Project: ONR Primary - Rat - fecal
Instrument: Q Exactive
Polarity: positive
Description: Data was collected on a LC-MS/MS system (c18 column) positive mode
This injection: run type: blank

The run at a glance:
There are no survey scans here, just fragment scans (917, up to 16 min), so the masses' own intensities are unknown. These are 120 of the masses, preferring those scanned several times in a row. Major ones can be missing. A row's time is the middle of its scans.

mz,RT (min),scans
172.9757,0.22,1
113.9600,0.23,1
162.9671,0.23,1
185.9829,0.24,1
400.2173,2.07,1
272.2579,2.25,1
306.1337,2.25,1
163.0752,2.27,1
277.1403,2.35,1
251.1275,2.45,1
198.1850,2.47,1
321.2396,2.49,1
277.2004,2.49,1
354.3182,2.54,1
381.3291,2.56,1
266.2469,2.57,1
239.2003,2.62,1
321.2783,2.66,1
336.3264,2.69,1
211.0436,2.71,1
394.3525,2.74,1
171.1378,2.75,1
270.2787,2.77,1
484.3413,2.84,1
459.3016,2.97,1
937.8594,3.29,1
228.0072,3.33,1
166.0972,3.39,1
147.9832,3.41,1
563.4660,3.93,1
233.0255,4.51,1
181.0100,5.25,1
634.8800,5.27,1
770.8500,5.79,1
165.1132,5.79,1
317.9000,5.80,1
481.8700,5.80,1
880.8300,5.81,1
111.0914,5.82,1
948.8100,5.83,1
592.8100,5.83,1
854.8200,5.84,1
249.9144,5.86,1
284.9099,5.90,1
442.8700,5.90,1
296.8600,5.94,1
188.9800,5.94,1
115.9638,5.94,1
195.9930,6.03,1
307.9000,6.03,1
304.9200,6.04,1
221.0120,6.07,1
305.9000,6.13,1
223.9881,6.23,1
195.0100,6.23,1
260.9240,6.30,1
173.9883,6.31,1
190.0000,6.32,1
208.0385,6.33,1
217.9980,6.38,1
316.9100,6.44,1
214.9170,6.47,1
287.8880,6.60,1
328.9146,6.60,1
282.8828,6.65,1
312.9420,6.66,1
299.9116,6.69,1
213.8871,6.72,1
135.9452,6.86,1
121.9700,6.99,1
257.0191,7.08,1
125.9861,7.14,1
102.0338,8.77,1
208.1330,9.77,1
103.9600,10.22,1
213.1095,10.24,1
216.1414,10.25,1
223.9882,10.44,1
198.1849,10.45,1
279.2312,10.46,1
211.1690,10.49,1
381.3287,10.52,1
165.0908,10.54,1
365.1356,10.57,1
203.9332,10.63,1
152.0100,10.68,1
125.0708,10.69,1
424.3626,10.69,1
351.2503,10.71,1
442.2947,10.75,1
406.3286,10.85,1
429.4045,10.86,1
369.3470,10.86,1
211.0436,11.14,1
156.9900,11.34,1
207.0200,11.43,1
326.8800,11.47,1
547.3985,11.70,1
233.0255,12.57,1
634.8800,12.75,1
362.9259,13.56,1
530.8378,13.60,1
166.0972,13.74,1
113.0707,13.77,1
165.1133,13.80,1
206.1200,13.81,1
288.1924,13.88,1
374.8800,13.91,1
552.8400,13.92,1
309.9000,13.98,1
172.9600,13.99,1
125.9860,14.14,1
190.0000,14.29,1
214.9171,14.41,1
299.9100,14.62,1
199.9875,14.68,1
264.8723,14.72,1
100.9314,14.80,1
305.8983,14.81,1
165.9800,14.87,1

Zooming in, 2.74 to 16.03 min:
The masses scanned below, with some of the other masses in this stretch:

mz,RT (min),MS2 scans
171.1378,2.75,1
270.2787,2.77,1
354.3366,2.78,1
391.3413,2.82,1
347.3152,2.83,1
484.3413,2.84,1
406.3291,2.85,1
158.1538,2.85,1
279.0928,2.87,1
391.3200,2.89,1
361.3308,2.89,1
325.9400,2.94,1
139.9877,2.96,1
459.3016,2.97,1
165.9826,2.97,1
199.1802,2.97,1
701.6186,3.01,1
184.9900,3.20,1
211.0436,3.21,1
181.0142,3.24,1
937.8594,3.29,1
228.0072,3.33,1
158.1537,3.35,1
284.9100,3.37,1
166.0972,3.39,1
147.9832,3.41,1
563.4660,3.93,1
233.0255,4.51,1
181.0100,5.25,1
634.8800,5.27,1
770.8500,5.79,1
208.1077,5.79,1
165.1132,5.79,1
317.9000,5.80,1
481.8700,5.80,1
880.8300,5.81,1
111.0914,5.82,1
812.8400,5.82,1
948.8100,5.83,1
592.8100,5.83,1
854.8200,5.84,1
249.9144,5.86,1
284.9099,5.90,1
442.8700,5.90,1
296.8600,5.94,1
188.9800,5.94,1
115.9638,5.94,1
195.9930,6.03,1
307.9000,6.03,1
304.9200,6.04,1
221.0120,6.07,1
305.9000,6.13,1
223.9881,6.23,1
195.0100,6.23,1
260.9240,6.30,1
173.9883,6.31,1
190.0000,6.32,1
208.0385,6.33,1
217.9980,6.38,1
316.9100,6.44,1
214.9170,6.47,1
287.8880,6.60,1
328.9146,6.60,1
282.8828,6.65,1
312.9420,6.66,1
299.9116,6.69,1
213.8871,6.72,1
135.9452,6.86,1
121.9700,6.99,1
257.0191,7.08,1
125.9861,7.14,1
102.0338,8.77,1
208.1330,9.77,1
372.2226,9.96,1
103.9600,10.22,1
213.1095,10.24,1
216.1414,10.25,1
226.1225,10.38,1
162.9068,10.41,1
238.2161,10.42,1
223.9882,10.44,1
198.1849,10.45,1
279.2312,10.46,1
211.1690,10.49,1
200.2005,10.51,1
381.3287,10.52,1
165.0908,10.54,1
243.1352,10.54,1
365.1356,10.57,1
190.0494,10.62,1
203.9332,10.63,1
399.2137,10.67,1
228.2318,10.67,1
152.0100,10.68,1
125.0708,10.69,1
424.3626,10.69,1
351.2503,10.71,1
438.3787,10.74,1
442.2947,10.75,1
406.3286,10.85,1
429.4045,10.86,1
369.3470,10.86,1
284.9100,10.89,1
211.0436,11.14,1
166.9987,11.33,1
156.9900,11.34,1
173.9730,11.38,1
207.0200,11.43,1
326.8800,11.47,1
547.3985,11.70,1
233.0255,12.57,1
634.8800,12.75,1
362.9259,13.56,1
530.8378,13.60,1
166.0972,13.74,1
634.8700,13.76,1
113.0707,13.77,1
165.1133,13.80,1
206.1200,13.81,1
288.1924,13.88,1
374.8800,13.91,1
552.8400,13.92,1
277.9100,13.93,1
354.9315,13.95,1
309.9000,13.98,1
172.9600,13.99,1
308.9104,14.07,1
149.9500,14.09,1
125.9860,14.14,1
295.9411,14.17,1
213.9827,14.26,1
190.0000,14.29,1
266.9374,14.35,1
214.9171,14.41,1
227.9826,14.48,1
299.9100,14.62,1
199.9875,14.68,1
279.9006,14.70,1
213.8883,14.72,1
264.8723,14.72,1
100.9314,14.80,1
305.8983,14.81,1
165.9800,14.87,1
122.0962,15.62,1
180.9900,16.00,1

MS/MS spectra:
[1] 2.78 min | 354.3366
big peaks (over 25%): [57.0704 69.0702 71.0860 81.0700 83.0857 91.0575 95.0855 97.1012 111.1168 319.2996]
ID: Ion formula C22H44NO2+; adduct and structure open. Confidence 1.00.
Peak assignments:
57.0704 = C4H9+
69.0702 = C5H9+
71.0860 = C5H11+
81.0700 = C6H9+
83.0857 = C6H11+
95.0855 = C7H11+
97.1012 = C7H13+
111.1168 = C8H15+
319.2996 = C22H39O+ loss of H2O + NH3

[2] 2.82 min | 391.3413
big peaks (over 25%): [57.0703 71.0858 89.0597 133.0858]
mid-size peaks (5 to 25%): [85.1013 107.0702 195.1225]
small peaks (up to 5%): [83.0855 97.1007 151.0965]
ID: [M+H]+ of C22H46O5; a weak lead is 2-[2-[2-(2-tetradecoxyethoxy)ethoxy]ethoxy]ethanol, CCCCCCCCCCCCCCOCCOCCOCCOCCO or something close to it. Confidence 0.52.
Ranked candidates for C22H46O5 [M+H]+:
38% 2-[2-[2-(2-tetradecoxyethoxy)ethoxy]ethoxy]ethanol, CCCCCCCCCCCCCCOCCOCCOCCOCCO
62% none of these
Peak assignments:
57.0703 = C4H9+
71.0858 = C5H11+
83.0855 = C6H11+
85.1013 = C6H13+
107.0702 = C4H11O3+
195.1225 = C8H19O5+

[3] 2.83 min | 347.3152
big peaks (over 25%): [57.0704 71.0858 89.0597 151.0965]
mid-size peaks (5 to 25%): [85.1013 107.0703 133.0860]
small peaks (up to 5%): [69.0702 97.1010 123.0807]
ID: [M+H]+ of C20H42O4; a weak lead is 2-[2-(2-tetradecoxyethoxy)ethoxy]ethanol, CCCCCCCCCCCCCCOCCOCCOCCO or something close to it. Confidence 0.53. Class: Organooxygen compounds.
Ranked candidates for C20H42O4 [M+H]+:
41% 2-[2-(2-tetradecoxyethoxy)ethoxy]ethanol, CCCCCCCCCCCCCCOCCOCCOCCO
59% none of these
Peak assignments:
57.0704 = C4H9+
71.0858 = C5H11+
85.1013 = C6H13+
107.0703 = C4H11O3+
123.0807 = C8H11O+
151.0965 = C6H15O4+

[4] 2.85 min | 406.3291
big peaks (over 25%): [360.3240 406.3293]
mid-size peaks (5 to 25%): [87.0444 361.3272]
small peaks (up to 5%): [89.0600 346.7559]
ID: Ion formula C23H45NNaO3+; adduct and structure open. This ion alone may not settle the call. Confidence 0.98.
Peak assignments:
87.0444 = C4H7O2+
360.3240 = C22H43NNaO+ loss of CH2O2
406.3293 = precursor

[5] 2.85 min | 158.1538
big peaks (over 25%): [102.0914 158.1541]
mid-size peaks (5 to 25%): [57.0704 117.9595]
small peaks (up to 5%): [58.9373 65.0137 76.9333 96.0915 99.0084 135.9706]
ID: Ion C9H20NO+, likely [M+H]+ of C9H19NO; structure open. Confidence 0.89.
Peak assignments:
57.0704 = C4H9+
102.0914 = C5H12NO+ loss of C4H8
158.1541 = precursor

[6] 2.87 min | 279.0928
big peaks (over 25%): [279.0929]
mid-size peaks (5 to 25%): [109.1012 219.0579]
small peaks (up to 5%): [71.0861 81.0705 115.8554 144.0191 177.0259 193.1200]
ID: Ion formula C18H16OP+; adduct and structure open. This scan alone may not settle the call.

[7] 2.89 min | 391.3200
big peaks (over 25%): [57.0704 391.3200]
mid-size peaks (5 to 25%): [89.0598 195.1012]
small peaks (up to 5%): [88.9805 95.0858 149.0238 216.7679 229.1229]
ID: Ion formula C25H43O3+; adduct and structure open. Confidence 1.00.
Peak assignments:
57.0704 = C4H9+
95.0858 = C7H11+
195.1012 = C11H15O3+
391.3200 = precursor

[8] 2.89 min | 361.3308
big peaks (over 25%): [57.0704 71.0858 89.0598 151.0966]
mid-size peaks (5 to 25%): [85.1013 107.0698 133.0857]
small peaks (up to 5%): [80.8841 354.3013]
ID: [M+H]+ of C21H44O4; a weak lead is 2-[2-(2-pentadecoxyethoxy)ethoxy]ethanol, CCCCCCCCCCCCCCCOCCOCCOCCO or something close to it. Confidence 0.67.
Peak assignments:
57.0704 = C4H9+
71.0858 = C5H11+
85.1013 = C6H13+
107.0698 = C4H11O3+
151.0966 = C6H15O4+

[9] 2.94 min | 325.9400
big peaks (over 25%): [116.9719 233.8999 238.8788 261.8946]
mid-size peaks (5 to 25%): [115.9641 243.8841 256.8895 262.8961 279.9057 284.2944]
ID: Likely inorganic or metal-containing ion. Confidence 0.80.

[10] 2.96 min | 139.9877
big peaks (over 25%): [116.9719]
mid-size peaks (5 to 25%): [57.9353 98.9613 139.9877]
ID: Likely inorganic or metal-containing ion. Confidence 0.80.

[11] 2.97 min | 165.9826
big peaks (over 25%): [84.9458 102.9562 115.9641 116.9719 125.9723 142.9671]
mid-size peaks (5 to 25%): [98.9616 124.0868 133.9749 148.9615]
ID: Likely inorganic or metal-containing ion. Confidence 0.80.

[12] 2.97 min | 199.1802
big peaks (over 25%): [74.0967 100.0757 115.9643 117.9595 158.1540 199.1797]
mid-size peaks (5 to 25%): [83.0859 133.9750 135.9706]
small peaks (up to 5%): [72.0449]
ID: Tentative composition C11H23N2O+. Confidence 0.77.
Peak assignments:
72.0449 = C3H6NO+
74.0967 = C4H12N+
83.0859 = C6H11+
100.0757 = C5H10NO+ loss of C6H13N
158.1540 = C9H20NO+ loss of C2H3N
199.1797 = precursor

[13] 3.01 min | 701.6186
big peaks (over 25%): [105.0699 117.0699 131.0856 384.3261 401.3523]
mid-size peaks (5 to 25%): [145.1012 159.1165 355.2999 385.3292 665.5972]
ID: Tentative composition C44H81N2O4+. Confidence 0.67.
Ranked candidates for C44H80N2O4 [M+H]+:
37% CCCCCCC(O)CCCCCCCCCCC(=O)NCc1cccc(CNC(=O)CCCCCCCCCCC(O)CCCCCC)c1
63% none of these
Peak assignments:
105.0699 = C8H9+
117.0699 = C9H9+
131.0856 = C10H11+
145.1012 = C11H13+
159.1165 = C12H15+
355.2999 = C25H39O+
384.3261 = C26H42NO+
401.3523 = C26H45N2O+
665.5972 = C44H77N2O2+ loss of 2 H2O

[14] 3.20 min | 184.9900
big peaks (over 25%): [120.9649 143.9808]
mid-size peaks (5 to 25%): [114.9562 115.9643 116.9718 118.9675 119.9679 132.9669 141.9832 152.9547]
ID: Likely inorganic or metal-containing ion. Confidence 0.80.

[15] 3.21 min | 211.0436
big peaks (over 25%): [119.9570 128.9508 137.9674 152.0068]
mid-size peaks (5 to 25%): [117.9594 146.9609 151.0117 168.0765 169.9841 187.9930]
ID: Likely inorganic or metal-containing ion. This scan alone may not settle the call. Confidence 0.78.

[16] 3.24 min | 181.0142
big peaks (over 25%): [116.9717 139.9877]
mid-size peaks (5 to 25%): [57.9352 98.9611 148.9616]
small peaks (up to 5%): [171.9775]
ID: Likely inorganic or metal-containing ion. Confidence 0.80.

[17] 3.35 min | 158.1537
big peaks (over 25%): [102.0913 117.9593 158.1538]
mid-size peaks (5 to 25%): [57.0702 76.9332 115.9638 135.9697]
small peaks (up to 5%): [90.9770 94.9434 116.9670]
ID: Ion C9H20NO+, likely [M+H]+ of C9H19NO; structure open.

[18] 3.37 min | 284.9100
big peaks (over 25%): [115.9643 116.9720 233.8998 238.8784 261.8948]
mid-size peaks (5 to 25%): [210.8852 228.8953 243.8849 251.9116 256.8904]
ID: Likely inorganic or metal-containing ion. Confidence 0.80.

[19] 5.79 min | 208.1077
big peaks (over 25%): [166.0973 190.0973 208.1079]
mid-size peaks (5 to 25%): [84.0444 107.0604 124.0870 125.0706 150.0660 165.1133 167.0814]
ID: Ion formula C10H14N3O2+; adduct and structure open. Confidence 1.00.
Peak assignments:
84.0444 = C4H6NO+
107.0604 = C6H7N2+
124.0870 = C6H10N3+ loss of C4H4O2
125.0706 = C6H9N2O+ loss of C4H5NO
150.0660 = C7H8N3O+ loss of C3H6O
166.0973 = C8H12N3O+ loss of C2H2O
167.0814 = C8H11N2O2+ loss of C2H3N
190.0973 = C10H12N3O+ loss of H2O
208.1079 = precursor

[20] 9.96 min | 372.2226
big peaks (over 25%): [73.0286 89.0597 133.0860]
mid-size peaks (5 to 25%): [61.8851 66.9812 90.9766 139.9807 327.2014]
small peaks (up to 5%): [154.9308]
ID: Ion C15H34NO9+, likely [M+NH4]+ of C15H30O9; structure open. Confidence 0.97.
Ranked candidates for C15H30O9 [M+NH4]+:
22% O=COCCOCCOCCOCCOCCOCCOCCO (in silico)
5% O=C(O)CCOCCOCCOCCOCCOCCOCCO
73% none of these
Peak assignments:
73.0286 = C3H5O2+
89.0597 = C4H9O2+
133.0860 = C6H13O3+
327.2014 = C14H31O8+ loss of CH3NO

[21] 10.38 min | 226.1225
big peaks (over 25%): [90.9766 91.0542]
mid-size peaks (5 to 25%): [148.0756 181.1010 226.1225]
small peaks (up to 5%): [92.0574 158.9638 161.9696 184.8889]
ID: Ion formula C15H16NO+; adduct and structure open. This scan alone may not settle the call. Confidence 0.96.
Peak assignments:
91.0542 = C7H7+
148.0756 = C9H10NO+ loss of C6H6
181.1010 = C14H13+ loss of CH3NO
226.1225 = precursor

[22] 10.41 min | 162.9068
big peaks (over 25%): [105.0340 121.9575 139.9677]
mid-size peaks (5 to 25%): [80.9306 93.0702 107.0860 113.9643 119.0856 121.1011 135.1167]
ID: Likely inorganic or metal-containing ion. Confidence 0.80.

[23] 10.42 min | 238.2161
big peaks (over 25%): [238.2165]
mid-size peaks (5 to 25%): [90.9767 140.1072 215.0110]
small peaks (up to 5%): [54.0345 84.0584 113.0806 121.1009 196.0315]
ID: Tentative composition C15H28NO+.

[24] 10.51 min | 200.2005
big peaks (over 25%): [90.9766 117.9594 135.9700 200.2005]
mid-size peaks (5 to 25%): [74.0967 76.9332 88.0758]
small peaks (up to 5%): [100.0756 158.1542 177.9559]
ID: Ion C12H26NO+, likely [M+H]+ of C12H25NO; structure open. Some main peaks are unassigned, so the spectrum may be mixed.

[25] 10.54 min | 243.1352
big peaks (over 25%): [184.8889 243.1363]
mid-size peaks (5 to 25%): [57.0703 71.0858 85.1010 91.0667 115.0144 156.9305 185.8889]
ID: No confident formula. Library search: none.

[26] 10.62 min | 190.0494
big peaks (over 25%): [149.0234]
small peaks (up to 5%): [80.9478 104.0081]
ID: Tentative composition C10H8NO3+. Confidence 0.57.
Peak assignments:
149.0234 = C8H5O3+ loss of C2H3N

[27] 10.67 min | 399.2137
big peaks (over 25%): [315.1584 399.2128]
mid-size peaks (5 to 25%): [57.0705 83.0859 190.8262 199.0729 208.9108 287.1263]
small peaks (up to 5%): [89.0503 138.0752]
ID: Tentative composition C22H32NaO5+. Confidence 0.89.
Peak assignments:
57.0705 = C4H9+
83.0859 = C6H11+
199.0729 = C11H12NaO2+
287.1263 = C15H20NaO4+
399.2128 = precursor

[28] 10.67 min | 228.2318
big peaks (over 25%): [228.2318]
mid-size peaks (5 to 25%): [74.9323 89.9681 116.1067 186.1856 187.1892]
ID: Ion C14H30NO+, likely [M+H]+ of C14H29NO; structure open.

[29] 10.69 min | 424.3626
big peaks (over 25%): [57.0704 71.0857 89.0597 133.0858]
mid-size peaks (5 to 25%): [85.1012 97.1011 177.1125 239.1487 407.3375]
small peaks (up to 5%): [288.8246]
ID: [M+NH4]+ of C22H46O6: Laureth-5, CCCCCCCCCCCCOCCOCCOCCOCCOCCO, or an isomer much like it. Confidence 0.92.
Ranked candidates for C22H46O6 [M+NH4]+:
34% Laureth-5, CCCCCCCCCCCCOCCOCCOCCOCCOCCO
7% CCCCCC(C)CCCCCOCCOCCOCCOCCOCCO
6% CCCCCCCCC(C)CCOCCOCCOCCOCCOCCO
3% CCCCCCC(C)CCCCOCCOCCOCCOCCOCCO
50% none of these
Peak assignments:
57.0704 = C4H9+
71.0857 = C5H11+
85.1012 = C6H13+
97.1011 = C7H13+
239.1487 = C10H23O6+
407.3375 = C22H47O6+ loss of NH3

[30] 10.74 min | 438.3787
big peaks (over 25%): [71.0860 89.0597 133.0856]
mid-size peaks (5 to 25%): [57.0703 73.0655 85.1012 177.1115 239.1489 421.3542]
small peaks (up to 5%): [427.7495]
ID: Ion C23H52NO6+, likely [M+NH4]+ of C23H48O6; structure open. Confidence 0.97. Class: Organooxygen compounds.
Peak assignments:
57.0703 = C4H9+
71.0860 = C5H11+
73.0655 = C4H9O+
85.1012 = C6H13+
239.1489 = C10H23O6+
421.3542 = C23H49O6+ loss of NH3

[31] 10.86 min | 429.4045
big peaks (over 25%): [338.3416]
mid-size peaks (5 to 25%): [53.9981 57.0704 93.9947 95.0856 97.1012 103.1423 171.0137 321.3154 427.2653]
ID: Ion formula C25H53N2O3+; adduct and structure open. Confidence 0.97.
Peak assignments:
53.9981 = C2NO+
57.0704 = C4H9+
95.0856 = C7H11+
97.1012 = C7H13+
321.3154 = C22H41O+
338.3416 = C22H44NO+ loss of C3H9NO2

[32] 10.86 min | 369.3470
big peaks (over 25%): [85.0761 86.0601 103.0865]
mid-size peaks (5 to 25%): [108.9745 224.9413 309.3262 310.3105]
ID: Ion C22H45N2O2+, likely [M+H]+ of C22H44N2O2; structure open. Confidence 0.98.
Ranked candidates for C22H44N2O2 [M+H]+:
17% CCCCCCCCCCCCCCCCCC(=O)NCCNC(C)=O (in silico)
83% none of these
Peak assignments:
85.0761 = C4H9N2+
86.0601 = C4H8NO+
103.0865 = C4H11N2O+
309.3262 = C20H41N2+ loss of C2H4O2
310.3105 = C20H40NO+ loss of C2H5NO

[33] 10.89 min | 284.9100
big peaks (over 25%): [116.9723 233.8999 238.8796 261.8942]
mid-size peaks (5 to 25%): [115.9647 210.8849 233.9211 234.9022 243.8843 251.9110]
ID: Likely inorganic or metal-containing ion. Confidence 0.80.

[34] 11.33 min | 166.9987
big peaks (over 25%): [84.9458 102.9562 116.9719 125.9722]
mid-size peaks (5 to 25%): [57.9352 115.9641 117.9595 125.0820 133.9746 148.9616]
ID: Likely inorganic or metal-containing ion. Confidence 0.80.

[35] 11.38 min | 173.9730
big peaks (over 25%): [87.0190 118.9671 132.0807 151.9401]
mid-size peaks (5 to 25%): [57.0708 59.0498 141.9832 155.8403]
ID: No confident formula. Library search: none.

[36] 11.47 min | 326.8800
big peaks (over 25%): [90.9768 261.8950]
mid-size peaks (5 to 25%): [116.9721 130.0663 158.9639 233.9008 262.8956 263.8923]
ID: Likely inorganic or metal-containing ion. Confidence 0.80.

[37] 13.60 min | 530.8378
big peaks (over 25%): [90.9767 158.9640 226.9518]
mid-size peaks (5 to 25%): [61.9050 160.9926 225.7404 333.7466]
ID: Reads as salt cluster ion (C5H9O12Cl2Na7K+). Confidence 0.85.

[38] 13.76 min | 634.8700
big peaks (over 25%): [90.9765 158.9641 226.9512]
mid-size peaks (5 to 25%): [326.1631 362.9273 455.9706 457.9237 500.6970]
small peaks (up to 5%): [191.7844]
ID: Likely inorganic or metal-containing ion. Confidence 0.80.

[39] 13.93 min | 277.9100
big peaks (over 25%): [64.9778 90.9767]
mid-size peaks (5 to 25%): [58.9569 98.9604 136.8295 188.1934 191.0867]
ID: Likely inorganic or metal-containing ion. Confidence 0.65.

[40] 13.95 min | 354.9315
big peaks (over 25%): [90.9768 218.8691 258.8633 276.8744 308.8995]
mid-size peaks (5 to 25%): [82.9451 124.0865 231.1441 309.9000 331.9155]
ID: Likely inorganic or metal-containing ion. Confidence 0.80.

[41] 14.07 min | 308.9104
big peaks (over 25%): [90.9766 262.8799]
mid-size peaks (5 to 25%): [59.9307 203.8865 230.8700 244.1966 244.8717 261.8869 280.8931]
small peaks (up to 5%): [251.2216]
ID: Likely inorganic or metal-containing ion. Confidence 0.65.

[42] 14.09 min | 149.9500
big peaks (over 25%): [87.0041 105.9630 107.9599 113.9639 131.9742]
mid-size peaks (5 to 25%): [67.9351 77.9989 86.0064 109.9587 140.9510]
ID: Likely inorganic or metal-containing ion. This scan alone may not settle the call. Confidence 0.78.

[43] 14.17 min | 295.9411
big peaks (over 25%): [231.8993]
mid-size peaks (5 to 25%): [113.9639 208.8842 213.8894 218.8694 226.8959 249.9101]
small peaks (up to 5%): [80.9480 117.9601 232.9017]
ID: Likely inorganic or metal-containing ion. Confidence 0.80.

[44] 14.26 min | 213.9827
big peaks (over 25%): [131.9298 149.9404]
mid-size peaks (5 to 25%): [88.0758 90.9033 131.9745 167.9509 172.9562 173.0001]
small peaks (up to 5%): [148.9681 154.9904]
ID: Likely inorganic or metal-containing ion. Confidence 0.80.

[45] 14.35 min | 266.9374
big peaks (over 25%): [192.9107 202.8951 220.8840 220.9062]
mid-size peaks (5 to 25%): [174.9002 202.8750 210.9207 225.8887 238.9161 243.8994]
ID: Likely inorganic or metal-containing ion. Confidence 0.80.

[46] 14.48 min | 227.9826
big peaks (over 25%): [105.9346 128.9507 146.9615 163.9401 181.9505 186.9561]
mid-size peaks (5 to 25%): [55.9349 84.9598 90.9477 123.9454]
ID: Likely inorganic or metal-containing ion. Confidence 0.80.

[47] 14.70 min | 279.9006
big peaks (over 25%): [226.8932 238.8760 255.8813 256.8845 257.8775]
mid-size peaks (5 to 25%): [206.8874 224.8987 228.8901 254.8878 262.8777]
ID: Likely inorganic or metal-containing ion. Confidence 0.80.

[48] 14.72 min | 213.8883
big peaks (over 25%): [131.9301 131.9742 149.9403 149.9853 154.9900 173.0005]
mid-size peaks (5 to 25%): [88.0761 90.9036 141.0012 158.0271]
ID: Likely inorganic or metal-containing ion. Confidence 0.80.

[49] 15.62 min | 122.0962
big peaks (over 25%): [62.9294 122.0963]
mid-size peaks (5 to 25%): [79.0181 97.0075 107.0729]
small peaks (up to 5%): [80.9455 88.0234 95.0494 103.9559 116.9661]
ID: Ion C8H12N+, likely [M+H]+ of C8H11N; structure open.

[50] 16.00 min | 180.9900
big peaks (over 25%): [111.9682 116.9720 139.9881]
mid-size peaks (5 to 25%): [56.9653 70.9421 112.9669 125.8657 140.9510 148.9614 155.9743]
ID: Likely inorganic or metal-containing ion. Confidence 0.80.

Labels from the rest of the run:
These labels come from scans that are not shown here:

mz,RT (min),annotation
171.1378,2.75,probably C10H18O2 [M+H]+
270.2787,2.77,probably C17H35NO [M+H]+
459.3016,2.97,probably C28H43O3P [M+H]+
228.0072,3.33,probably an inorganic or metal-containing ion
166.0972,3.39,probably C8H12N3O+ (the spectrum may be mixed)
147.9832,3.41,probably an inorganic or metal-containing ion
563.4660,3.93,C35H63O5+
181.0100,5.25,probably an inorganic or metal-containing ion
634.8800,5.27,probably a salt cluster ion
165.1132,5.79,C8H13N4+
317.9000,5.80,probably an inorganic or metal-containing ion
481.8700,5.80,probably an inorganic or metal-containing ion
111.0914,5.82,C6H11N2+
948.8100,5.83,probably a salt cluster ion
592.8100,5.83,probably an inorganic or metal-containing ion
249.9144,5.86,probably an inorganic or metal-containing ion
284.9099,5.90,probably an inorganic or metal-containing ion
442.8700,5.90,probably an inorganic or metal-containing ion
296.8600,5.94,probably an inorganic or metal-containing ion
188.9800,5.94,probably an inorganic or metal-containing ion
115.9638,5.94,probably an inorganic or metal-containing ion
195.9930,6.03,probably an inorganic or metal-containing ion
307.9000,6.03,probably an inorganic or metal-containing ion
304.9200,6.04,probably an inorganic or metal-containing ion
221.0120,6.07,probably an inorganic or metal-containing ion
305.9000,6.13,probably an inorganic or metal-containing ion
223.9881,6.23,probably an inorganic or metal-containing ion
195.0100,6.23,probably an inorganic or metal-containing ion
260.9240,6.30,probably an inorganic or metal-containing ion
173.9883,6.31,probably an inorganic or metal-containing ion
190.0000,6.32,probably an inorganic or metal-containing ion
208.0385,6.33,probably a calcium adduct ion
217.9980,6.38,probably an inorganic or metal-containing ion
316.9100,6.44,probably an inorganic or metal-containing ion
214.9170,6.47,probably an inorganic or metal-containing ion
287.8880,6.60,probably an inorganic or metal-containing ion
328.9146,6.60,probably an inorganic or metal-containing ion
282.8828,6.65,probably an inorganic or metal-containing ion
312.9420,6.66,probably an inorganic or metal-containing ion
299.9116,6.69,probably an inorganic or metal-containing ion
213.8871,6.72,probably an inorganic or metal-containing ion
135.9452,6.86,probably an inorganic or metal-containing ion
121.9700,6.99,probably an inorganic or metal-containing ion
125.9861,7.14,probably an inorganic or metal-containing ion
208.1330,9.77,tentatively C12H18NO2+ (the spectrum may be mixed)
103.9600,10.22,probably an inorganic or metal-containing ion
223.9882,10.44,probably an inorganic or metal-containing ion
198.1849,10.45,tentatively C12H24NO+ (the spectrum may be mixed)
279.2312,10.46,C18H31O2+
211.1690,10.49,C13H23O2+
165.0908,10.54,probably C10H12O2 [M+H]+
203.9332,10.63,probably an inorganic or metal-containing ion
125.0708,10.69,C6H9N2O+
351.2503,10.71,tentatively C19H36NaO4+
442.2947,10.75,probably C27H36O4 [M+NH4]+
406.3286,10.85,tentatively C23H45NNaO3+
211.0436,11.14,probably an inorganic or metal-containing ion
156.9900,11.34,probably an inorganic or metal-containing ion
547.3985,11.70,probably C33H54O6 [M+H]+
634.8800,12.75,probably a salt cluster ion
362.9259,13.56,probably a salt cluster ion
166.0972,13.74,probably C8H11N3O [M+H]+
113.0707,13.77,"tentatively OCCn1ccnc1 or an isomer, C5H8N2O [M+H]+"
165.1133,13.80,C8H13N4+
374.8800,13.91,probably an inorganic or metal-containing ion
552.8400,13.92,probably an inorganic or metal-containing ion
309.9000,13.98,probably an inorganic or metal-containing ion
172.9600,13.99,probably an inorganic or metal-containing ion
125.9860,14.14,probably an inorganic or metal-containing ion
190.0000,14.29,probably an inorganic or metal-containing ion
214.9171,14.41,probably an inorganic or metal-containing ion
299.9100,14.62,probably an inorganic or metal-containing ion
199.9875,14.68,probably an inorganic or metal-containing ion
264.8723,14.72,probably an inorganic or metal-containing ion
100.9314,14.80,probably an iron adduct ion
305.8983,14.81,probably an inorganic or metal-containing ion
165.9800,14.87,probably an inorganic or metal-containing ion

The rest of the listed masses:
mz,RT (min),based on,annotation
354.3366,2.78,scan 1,C22H44NO2+
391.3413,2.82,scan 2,"tentatively 2-[2-[2-(2-tetradecoxyethoxy)ethoxy]ethoxy]ethanol or an isomer, C22H46O5 [M+H]+, usually a lab contaminant"
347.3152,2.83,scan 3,"tentatively 2-[2-(2-tetradecoxyethoxy)ethoxy]ethanol or an isomer, C20H42O4 [M+H]+, usually a lab contaminant"
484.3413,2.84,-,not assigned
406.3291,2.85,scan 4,probably C23H45NNaO3+
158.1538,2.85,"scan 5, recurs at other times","probably C9H19NO [M+H]+ (perhaps background, or a peak's tail)"
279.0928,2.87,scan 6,probably C18H16OP+
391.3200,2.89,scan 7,C25H43O3+
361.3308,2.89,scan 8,"tentatively 2-[2-(2-pentadecoxyethoxy)ethoxy]ethanol or an isomer, C21H44O4 [M+H]+, usually a lab contaminant"
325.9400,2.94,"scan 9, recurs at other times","probably an inorganic or metal-containing ion (perhaps background, or a peak's tail)"
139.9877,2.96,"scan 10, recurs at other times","probably an inorganic or metal-containing ion (perhaps background, or a peak's tail)"
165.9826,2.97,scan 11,probably an inorganic or metal-containing ion
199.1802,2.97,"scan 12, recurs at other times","tentatively C11H23N2O+ (perhaps background, or a peak's tail)"
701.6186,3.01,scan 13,tentatively C44H81N2O4+
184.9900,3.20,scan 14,probably an inorganic or metal-containing ion
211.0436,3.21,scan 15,probably an inorganic or metal-containing ion
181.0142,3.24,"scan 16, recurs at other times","probably an inorganic or metal-containing ion (perhaps background, or a peak's tail)"
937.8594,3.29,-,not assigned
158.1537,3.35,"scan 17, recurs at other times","probably C9H19NO [M+H]+ (perhaps background, or a peak's tail)"
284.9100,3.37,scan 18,probably an inorganic or metal-containing ion
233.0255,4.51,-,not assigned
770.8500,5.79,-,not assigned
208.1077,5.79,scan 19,C10H14N3O2+
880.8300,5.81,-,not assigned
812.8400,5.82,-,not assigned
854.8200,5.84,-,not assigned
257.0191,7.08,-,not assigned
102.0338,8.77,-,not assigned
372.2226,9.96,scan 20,probably C15H30O9 [M+NH4]+
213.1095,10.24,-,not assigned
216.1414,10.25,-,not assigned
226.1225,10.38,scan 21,probably C15H16NO+
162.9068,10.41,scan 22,probably an inorganic or metal-containing ion
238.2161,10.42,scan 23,tentatively C15H28NO+
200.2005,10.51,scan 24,probably C12H25NO [M+H]+ (the spectrum may be mixed)
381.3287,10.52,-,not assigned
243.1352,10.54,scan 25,not assigned
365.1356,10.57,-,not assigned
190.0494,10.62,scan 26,tentatively C10H8NO3+
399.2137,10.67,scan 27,tentatively C22H32NaO5+
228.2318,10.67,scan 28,probably C14H29NO [M+H]+
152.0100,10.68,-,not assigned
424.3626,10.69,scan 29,"Laureth-5 or an isomer, C22H46O6 [M+NH4]+, usually a lab contaminant"
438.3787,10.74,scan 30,probably C23H48O6 [M+NH4]+
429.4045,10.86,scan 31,C25H53N2O3+
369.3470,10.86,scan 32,probably C22H44N2O2 [M+H]+
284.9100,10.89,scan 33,probably an inorganic or metal-containing ion
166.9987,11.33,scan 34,probably an inorganic or metal-containing ion
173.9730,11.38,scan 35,not assigned
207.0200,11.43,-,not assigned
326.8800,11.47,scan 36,probably an inorganic or metal-containing ion
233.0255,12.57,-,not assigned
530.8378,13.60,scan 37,probably a salt cluster ion
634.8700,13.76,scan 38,probably an inorganic or metal-containing ion
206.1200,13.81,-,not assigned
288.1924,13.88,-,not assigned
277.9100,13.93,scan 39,probably an inorganic or metal-containing ion
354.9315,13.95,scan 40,probably an inorganic or metal-containing ion
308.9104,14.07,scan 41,probably an inorganic or metal-containing ion
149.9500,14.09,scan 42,probably an inorganic or metal-containing ion
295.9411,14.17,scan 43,probably an inorganic or metal-containing ion
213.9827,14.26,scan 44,probably an inorganic or metal-containing ion
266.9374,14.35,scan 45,probably an inorganic or metal-containing ion
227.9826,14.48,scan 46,probably an inorganic or metal-containing ion
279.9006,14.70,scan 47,probably an inorganic or metal-containing ion
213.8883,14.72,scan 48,probably an inorganic or metal-containing ion
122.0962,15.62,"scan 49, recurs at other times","probably C8H11N [M+H]+ (perhaps background, or a peak's tail)"
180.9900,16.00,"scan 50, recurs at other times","probably an inorganic or metal-containing ion (perhaps background, or a peak's tail)"